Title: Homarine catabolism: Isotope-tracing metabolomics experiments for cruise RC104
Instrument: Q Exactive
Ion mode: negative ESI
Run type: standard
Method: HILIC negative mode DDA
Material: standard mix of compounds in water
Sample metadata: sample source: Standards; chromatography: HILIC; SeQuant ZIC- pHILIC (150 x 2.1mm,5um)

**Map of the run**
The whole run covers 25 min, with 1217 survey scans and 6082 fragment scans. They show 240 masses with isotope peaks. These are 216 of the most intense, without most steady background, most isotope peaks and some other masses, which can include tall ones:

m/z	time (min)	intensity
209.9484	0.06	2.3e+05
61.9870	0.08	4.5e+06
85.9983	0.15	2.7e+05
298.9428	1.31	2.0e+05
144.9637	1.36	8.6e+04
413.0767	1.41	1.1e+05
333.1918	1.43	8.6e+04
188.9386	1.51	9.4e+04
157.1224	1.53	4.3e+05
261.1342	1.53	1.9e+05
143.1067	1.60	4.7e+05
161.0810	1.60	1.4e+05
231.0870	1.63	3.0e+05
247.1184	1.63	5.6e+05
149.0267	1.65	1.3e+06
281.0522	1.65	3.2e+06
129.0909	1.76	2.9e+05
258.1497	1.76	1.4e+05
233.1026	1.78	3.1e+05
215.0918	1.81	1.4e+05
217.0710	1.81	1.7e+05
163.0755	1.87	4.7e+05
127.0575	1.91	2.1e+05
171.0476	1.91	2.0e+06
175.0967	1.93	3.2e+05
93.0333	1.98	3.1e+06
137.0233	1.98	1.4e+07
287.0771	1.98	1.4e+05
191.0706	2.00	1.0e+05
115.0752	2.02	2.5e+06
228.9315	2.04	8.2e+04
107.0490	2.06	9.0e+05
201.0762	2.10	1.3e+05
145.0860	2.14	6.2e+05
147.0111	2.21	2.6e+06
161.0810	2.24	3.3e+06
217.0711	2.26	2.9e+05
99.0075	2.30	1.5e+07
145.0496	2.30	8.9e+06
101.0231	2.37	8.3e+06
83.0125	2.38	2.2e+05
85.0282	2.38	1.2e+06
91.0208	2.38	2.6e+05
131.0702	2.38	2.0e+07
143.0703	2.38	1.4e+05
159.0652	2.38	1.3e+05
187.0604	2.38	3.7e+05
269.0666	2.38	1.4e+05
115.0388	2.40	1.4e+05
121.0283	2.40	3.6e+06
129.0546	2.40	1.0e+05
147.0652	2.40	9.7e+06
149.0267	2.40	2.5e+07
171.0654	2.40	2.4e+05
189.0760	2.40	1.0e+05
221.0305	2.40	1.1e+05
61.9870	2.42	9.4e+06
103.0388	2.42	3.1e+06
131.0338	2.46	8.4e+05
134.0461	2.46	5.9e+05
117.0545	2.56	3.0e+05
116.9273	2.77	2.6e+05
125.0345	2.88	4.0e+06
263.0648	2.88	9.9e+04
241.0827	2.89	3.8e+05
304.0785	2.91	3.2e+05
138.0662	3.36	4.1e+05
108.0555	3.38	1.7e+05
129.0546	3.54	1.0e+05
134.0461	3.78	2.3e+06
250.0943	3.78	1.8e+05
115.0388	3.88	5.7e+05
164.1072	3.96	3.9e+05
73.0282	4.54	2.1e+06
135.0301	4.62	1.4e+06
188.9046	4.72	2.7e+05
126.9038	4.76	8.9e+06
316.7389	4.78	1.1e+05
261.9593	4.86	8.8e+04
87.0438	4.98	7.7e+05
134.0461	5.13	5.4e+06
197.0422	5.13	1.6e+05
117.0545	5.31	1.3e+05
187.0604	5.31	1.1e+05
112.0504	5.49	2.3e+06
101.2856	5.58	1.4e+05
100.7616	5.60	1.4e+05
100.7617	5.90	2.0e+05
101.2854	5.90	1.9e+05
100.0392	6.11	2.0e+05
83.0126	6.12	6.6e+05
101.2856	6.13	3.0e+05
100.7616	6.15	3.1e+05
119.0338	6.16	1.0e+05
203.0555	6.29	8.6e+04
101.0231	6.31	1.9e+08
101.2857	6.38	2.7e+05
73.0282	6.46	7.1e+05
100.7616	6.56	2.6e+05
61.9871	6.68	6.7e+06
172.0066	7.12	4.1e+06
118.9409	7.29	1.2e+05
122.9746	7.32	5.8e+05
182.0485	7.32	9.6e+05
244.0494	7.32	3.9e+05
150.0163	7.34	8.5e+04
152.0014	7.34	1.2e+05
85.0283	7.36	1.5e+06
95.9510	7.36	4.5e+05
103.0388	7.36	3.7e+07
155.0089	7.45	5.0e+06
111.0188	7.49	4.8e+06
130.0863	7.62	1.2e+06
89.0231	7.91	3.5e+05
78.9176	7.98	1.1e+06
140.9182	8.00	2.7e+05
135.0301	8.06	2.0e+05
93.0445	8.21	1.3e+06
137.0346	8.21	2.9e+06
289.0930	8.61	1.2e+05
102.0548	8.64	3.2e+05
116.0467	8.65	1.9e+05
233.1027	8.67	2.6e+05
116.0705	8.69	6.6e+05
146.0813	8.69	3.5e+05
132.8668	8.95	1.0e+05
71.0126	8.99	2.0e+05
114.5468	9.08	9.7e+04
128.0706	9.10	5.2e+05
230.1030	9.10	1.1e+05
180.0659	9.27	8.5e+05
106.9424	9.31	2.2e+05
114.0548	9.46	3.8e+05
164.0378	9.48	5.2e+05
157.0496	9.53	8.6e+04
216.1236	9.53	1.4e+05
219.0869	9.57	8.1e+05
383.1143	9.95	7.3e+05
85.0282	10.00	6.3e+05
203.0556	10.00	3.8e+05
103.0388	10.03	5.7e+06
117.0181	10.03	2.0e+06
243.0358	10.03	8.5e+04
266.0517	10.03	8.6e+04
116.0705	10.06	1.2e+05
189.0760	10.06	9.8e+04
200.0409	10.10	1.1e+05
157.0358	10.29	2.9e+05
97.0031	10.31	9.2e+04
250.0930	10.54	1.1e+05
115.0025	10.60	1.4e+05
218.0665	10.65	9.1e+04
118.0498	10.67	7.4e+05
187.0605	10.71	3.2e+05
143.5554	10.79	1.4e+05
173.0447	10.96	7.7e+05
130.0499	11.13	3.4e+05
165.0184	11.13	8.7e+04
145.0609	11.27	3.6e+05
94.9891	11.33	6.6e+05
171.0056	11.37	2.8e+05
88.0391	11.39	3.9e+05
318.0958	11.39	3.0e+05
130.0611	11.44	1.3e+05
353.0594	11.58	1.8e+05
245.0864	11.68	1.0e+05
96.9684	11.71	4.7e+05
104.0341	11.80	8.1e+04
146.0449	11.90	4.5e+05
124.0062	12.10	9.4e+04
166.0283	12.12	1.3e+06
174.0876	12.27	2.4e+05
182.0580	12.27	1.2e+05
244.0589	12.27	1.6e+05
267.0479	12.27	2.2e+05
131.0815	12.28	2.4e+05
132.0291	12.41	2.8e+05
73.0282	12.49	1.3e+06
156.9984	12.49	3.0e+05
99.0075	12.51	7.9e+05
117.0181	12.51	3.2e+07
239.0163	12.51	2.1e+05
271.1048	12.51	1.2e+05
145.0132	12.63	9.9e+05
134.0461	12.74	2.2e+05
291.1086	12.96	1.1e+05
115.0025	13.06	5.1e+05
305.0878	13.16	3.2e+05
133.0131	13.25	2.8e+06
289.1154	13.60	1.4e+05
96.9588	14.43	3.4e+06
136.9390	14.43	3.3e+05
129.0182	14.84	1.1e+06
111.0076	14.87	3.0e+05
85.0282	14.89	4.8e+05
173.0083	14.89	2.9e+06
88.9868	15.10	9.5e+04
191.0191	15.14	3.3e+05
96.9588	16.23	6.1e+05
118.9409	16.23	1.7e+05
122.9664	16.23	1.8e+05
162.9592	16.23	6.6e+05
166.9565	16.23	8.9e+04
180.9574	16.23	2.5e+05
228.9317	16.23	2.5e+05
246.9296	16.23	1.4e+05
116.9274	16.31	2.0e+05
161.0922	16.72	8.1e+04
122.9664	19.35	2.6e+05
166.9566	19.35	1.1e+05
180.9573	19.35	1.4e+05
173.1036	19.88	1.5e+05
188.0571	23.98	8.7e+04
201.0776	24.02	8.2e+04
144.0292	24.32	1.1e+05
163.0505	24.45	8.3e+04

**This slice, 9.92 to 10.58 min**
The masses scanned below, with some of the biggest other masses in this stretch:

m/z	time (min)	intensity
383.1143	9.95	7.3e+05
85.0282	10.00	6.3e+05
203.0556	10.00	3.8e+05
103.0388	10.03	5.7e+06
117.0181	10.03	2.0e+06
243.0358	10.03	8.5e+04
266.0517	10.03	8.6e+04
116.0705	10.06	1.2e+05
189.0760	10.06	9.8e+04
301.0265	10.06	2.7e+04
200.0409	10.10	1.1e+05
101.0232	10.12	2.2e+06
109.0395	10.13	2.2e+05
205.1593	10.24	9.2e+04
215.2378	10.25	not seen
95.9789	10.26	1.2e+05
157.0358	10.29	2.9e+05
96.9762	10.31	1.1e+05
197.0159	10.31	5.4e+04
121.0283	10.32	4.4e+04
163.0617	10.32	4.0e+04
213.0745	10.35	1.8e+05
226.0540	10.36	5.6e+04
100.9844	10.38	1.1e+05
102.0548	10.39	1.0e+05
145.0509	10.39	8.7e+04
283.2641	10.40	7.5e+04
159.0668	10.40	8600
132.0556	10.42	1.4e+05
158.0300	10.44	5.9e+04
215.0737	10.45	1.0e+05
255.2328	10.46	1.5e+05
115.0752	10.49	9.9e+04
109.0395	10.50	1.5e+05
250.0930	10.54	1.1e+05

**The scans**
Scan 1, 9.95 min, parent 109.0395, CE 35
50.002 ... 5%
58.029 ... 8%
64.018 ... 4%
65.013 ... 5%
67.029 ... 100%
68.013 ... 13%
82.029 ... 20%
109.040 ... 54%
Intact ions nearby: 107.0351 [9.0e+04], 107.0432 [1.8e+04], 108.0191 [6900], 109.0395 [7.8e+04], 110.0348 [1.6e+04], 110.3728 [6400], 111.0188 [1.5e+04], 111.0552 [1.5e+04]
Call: Mass differences fit HCN to 82.029, C2H2O to 67.029. Fragments with one fitting formula: 68.013 C3H2NO-, 67.029 C3H3N2-.

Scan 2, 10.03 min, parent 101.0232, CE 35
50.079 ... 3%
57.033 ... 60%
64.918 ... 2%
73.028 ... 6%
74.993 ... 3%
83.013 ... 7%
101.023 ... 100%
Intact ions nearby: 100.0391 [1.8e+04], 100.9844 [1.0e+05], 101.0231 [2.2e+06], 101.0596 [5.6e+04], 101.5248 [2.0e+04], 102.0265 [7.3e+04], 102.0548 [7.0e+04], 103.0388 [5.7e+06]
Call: Ion formula C4H5O3-; adduct and structure open. (p = 0.92).
Annotated peaks:
  57.033: C3H5O- (CO2 lost)
  73.028: C3H5O2- (CO lost)
  83.013: C4H3O2- (H2O lost)
  101.023: precursor

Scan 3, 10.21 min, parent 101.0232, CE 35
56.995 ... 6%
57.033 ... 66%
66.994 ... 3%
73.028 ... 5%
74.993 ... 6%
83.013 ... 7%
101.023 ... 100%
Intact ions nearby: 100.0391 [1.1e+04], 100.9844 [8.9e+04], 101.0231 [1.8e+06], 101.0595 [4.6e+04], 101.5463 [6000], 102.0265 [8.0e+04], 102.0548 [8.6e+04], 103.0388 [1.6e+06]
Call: Ion formula C4H5O3-; adduct and structure open. (p = 0.92).
Annotated peaks:
  57.033: C3H5O- (CO2 lost)
  73.028: C3H5O2- (CO lost)
  83.013: C4H3O2- (H2O lost)
  101.023: precursor

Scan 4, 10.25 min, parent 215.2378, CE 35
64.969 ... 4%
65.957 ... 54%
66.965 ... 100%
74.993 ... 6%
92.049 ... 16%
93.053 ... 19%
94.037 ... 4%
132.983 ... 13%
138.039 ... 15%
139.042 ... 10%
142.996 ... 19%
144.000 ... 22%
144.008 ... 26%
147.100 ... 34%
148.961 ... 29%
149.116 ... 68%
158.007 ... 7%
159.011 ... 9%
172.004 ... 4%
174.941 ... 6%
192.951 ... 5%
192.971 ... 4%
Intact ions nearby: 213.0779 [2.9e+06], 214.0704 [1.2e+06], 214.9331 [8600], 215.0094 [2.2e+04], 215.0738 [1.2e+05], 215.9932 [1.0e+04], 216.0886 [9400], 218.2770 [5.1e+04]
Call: Unknown.

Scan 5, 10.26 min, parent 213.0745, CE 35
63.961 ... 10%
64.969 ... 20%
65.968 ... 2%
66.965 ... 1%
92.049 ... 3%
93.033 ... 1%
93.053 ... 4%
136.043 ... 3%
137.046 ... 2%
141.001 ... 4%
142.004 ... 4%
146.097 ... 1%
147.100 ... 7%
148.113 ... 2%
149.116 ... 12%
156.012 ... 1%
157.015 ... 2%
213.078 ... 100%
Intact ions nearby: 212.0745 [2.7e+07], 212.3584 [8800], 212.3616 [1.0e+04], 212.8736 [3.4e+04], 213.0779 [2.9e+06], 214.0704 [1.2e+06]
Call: Fragments with one fitting formula: 92.049 C6H6N-. The spectrum may be mixed.

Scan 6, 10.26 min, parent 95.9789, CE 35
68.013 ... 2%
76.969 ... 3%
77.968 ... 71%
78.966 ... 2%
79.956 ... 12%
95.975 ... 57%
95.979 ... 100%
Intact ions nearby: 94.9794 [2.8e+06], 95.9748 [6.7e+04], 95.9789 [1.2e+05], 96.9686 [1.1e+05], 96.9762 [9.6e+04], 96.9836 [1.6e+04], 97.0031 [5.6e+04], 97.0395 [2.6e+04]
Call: Likely inorganic or metal-containing ion. (p = 0.80)

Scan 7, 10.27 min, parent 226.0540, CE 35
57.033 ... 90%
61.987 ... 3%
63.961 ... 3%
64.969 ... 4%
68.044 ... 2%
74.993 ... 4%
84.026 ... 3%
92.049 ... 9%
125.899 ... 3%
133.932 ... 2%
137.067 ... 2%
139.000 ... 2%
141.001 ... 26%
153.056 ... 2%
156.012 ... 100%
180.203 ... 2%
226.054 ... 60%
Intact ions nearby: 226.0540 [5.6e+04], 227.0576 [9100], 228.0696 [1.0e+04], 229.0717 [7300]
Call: Tentatively N-(3-oxobutyl)benzenesulfonamide, CC(=O)CCNS(=O)(=O)c1ccccc1 (C10H13NO3S, [M-H]-). (p = 0.54).
Ranked candidates for C10H13NO3S [M-H]-:
  54% N-(3-oxobutyl)benzenesulfonamide, CC(=O)CCNS(=O)(=O)c1ccccc1
  3% CC(C=O)CNS(=O)(=O)c1ccccc1 (in silico)
  43% other
Annotated peaks:
  57.033: C3H5O-
  92.049: C6H6N-
  141.001: C6H5O2S- (C4H7NO lost)
  156.012: C6H6NO2S- (C4H6O lost)
  226.054: precursor

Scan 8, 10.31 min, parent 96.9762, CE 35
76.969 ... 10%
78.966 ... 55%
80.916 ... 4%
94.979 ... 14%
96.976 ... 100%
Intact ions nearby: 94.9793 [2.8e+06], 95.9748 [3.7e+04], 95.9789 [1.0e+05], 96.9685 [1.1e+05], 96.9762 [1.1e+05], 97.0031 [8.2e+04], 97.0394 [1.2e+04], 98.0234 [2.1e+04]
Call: Likely inorganic or metal-containing ion. (p = 0.80) The spectrum may be mixed.

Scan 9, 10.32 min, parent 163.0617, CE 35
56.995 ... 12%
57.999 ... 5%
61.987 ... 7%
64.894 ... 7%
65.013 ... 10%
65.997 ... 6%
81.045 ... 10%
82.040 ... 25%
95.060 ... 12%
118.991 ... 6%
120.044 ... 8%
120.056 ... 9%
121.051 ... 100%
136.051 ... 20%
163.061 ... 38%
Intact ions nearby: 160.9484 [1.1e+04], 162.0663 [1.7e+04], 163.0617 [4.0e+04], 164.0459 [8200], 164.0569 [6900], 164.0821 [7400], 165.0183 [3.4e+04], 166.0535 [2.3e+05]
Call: Ion formula probably C7H7N4O-. This ion alone may not settle the call. (p = 0.76).
Annotated peaks:
  65.013: C3HN2- (C4H6N2O lost)
  65.997: C3NO- (C4H7N3 lost)
  81.045: C4H5N2- (C3H2N2O lost)
  82.040: C3H4N3- (C4H3NO lost)
  95.060: C5H7N2- (C2N2O lost)
  120.056: C6H6N3- (HNCO lost)
  121.051: C5H5N4- (C2H2O lost)
  136.051: C6H6N3O- (HCN lost)
  163.061: precursor

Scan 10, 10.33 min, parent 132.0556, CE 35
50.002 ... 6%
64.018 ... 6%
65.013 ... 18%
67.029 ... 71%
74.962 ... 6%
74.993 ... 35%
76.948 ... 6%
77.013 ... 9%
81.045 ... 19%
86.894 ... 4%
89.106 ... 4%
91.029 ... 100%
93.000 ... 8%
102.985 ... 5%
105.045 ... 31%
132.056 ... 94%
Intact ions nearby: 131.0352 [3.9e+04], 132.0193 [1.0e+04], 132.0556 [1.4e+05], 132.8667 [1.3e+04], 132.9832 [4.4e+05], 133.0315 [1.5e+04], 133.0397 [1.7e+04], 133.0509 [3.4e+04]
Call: Mass differences fit HCN to 105.045.

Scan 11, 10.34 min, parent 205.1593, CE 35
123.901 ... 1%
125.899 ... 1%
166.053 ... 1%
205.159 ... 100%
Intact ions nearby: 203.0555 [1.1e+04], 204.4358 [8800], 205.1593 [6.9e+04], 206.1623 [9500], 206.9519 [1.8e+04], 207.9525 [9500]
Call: Ion formula probably C14H21O-.

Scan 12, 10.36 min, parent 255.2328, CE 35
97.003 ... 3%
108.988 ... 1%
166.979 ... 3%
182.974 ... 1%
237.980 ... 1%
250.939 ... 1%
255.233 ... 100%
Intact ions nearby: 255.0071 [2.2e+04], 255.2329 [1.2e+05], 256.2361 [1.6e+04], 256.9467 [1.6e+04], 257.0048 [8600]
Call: Ion formula C16H31O2-; adduct and structure open. A better scan would help confirm this.

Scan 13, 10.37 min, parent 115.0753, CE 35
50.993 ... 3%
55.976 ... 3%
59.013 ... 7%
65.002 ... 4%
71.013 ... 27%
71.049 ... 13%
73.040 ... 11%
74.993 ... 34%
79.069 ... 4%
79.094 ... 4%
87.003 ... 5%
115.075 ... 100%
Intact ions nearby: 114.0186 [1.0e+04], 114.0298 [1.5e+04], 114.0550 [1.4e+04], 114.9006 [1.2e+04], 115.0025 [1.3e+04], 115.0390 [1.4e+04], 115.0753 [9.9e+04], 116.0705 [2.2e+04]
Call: Mass differences fit C4H8 to 59.013. Fragments with one fitting formula: 73.040 C2H5N2O-, 71.013 C3H3O2-, 59.013 C2H3O2-.

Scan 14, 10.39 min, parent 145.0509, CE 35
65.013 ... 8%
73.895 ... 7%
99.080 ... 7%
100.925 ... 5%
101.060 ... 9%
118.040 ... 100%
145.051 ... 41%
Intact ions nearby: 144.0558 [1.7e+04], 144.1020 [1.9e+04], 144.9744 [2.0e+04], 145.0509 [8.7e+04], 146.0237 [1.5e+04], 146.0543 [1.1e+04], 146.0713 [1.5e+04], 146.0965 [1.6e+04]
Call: Ion C7H5N4-, likely [M-H]- of C7H6N4; structure open. (p = 0.95).
Annotated peaks:
  65.013: C3HN2- (C4H4N2 lost)
  118.040: C6H4N3- (HCN lost)
  145.051: precursor

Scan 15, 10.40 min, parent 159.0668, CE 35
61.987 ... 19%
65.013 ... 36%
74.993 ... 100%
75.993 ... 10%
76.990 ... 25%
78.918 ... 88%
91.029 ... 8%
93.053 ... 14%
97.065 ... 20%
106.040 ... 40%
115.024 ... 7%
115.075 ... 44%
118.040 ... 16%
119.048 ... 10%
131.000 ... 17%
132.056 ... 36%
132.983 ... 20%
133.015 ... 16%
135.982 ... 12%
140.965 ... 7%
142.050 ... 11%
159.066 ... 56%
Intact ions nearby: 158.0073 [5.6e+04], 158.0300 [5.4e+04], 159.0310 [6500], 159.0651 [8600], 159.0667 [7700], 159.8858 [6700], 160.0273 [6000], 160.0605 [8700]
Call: Mass differences fit HCN to 132.056, CO2 to 115.075. The spectrum may be mixed.

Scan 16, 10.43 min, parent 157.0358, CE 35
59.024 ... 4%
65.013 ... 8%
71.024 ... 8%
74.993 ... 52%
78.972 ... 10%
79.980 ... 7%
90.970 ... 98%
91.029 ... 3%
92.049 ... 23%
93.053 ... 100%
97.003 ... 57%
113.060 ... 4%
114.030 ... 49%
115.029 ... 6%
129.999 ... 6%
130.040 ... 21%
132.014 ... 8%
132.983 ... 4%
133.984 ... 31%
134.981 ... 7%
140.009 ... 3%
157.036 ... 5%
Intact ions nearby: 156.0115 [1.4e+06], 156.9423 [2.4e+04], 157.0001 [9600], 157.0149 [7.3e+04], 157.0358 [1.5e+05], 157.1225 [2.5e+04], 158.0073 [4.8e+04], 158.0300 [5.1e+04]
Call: Ion formula probably C4H5N4O3-.

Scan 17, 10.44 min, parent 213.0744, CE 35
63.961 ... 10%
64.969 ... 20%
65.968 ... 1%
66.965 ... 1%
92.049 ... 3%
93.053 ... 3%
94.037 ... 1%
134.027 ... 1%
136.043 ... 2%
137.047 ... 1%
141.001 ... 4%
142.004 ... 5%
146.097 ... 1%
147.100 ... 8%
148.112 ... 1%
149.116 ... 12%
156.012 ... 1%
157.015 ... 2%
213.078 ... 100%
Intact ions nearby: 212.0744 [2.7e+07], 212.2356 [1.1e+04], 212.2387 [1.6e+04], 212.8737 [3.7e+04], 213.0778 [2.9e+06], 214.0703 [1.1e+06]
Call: Not annotated. The spectrum may be mixed.

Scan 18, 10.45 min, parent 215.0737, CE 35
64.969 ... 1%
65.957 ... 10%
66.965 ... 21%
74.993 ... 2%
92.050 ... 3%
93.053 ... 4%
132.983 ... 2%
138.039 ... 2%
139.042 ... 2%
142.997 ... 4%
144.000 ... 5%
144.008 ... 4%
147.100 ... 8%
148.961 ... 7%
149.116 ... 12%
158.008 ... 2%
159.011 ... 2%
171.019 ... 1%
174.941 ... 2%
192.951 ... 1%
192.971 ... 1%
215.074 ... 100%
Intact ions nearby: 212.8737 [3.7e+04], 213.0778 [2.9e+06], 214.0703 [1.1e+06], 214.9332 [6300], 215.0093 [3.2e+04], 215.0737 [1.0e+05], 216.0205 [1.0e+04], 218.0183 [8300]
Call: Mass differences fit C4H8 to 159.011.

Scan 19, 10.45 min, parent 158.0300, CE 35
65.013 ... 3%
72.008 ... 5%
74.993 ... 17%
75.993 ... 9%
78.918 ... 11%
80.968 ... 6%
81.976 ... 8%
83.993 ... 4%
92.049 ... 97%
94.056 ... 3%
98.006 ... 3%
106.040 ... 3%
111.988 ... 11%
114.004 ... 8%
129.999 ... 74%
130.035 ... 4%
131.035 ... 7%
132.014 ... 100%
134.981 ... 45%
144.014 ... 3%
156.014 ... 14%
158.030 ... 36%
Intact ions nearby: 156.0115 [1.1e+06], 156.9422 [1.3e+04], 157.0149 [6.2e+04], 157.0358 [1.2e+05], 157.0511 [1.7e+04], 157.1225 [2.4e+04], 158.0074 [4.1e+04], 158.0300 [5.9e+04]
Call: Mass differences fit C2H4 to 129.999. The spectrum may be mixed.

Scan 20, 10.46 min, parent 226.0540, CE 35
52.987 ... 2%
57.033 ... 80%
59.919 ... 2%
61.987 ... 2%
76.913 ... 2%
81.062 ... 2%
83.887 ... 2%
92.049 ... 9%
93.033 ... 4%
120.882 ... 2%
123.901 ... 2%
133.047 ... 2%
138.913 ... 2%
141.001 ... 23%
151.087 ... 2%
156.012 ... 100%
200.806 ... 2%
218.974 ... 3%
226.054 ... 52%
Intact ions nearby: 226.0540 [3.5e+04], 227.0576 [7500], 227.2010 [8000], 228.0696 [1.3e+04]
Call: Tentatively N-(3-oxobutyl)benzenesulfonamide, CC(=O)CCNS(=O)(=O)c1ccccc1 (C10H13NO3S, [M-H]-). (p = 0.53). Class: Benzene and substituted derivatives.
Ranked candidates for C10H13NO3S [M-H]-:
  53% N-(3-oxobutyl)benzenesulfonamide, CC(=O)CCNS(=O)(=O)c1ccccc1
  3% CC(C=O)CNS(=O)(=O)c1ccccc1 (in silico)
  44% other
Annotated peaks:
  57.033: C3H5O-
  92.049: C6H6N-
  141.001: C6H5O2S- (C4H7NO lost)
  156.012: C6H6NO2S- (C4H6O lost)
  226.054: precursor

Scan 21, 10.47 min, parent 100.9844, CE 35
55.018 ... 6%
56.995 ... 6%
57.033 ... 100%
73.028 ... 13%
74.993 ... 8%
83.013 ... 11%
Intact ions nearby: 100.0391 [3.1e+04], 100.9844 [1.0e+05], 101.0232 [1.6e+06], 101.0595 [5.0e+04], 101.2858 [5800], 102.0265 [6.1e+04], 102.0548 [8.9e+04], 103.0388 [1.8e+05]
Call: No confident match or formula. The spectrum may be mixed.

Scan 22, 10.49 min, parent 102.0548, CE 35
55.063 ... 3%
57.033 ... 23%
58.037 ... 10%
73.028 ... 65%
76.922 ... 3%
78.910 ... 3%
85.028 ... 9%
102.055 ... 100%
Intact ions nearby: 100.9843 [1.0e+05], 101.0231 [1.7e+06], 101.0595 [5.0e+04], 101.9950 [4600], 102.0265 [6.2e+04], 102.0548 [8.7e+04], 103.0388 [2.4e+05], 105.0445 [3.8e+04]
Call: Ion C4H8NO2-, likely [M-H]- of C4H9NO2; structure open. (p = 0.85).
Ranked candidates for C4H9NO2 [M-H]-:
  14% 3-aminoisobutanoic acid, CC(CN)C(=O)O
  86% other
Annotated peaks:
  57.033: C3H5O- (CH3NO lost)
  73.028: C3H5O2- (CH3N lost)
  85.028: C4H5O2- (NH3 lost)
  102.055: precursor

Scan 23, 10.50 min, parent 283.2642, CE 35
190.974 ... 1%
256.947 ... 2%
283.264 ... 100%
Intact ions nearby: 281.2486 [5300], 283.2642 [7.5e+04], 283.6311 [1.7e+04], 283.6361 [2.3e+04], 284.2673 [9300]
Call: Ion formula probably C18H35O2-. A better scan would help confirm this.

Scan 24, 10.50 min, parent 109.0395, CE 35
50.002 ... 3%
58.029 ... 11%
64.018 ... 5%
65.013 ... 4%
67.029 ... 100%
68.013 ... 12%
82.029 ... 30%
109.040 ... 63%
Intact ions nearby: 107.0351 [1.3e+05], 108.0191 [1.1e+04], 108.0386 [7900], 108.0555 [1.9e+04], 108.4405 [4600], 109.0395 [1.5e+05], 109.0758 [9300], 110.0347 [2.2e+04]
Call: Mass differences fit HCN to 82.029, C2H2O to 67.029. Fragments with one fitting formula: 68.013 C3H2NO-, 67.029 C3H3N2-.

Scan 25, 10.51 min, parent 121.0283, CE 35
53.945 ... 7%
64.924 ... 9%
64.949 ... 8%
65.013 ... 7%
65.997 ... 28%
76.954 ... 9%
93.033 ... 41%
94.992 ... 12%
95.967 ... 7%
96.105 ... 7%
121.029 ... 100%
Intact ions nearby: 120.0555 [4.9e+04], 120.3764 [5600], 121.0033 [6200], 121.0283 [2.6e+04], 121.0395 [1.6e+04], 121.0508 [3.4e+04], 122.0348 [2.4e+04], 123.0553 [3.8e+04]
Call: Ion formula probably C7H5O2-. A better scan would help confirm this. The spectrum may be mixed.

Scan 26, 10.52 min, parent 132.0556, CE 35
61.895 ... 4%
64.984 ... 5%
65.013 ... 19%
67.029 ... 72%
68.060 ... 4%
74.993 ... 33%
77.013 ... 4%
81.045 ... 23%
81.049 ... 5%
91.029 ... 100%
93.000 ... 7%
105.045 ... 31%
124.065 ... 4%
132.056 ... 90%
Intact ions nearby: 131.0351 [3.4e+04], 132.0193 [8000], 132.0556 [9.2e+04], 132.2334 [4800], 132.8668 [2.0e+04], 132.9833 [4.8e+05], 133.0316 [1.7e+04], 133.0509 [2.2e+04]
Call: Mass differences fit HCN to 105.045.

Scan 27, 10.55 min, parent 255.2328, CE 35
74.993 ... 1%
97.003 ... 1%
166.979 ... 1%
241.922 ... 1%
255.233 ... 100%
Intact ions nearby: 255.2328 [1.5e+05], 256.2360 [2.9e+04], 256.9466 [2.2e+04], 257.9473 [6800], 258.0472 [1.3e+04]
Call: Ion formula probably C16H31O2-.

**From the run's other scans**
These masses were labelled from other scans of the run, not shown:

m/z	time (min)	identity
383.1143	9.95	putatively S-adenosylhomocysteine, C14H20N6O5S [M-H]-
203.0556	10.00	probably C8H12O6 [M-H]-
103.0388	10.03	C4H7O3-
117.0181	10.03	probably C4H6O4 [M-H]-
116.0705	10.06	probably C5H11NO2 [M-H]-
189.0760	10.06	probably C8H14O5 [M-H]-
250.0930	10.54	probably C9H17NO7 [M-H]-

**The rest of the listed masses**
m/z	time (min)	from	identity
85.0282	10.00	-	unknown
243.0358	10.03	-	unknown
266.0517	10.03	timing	probably [M+NO3]- of the molecule that gives 203.0556 (C8H12O6)
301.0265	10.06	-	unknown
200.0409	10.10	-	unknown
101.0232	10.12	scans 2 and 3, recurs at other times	C4H5O3- (perhaps background, or a peak's tail)
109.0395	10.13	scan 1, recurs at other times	unknown (perhaps background, or a peak's tail)
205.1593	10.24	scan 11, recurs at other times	tentatively C14H21O- (perhaps background, or a peak's tail)
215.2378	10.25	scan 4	unknown
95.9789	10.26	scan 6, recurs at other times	probably an inorganic or metal-containing ion (perhaps background, or a peak's tail)
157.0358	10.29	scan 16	tentatively C4H5N4O3-
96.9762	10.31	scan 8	probably an inorganic or metal-containing ion
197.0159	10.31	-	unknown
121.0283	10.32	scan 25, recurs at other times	tentatively C7H5O2- (the spectrum may be mixed) (perhaps background, or a peak's tail)
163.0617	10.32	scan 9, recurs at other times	tentatively C7H7N4O- (perhaps background, or a peak's tail)
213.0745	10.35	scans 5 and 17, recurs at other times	unknown (perhaps background, or a peak's tail)
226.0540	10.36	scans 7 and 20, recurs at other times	tentatively N-(3-oxobutyl)benzenesulfonamide, C10H13NO3S [M-H]- (perhaps background, or a peak's tail)
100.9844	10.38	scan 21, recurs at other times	unknown (perhaps background, or a peak's tail)
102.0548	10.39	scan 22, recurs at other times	probably C4H9NO2 [M-H]- (perhaps background, or a peak's tail)
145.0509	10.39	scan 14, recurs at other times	probably C7H6N4 [M-H]- (perhaps background, or a peak's tail)
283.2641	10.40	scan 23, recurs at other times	tentatively C18H35O2- (perhaps background, or a peak's tail)
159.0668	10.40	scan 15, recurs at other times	unknown (perhaps background, or a peak's tail)
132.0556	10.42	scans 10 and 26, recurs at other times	unknown (perhaps background, or a peak's tail)
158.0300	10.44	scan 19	unknown
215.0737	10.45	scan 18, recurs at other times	unknown (perhaps background, or a peak's tail)
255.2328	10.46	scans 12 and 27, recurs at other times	probably C16H31O2- (perhaps background, or a peak's tail)
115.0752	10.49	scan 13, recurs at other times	unknown (perhaps background, or a peak's tail)
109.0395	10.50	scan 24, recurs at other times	unknown (perhaps background, or a peak's tail)

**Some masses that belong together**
- At 10.00 min, 2 masses probably come from one molecule, C8H12O6: 203.0556 [M-H]- and 266.0517 [M+NO3]-.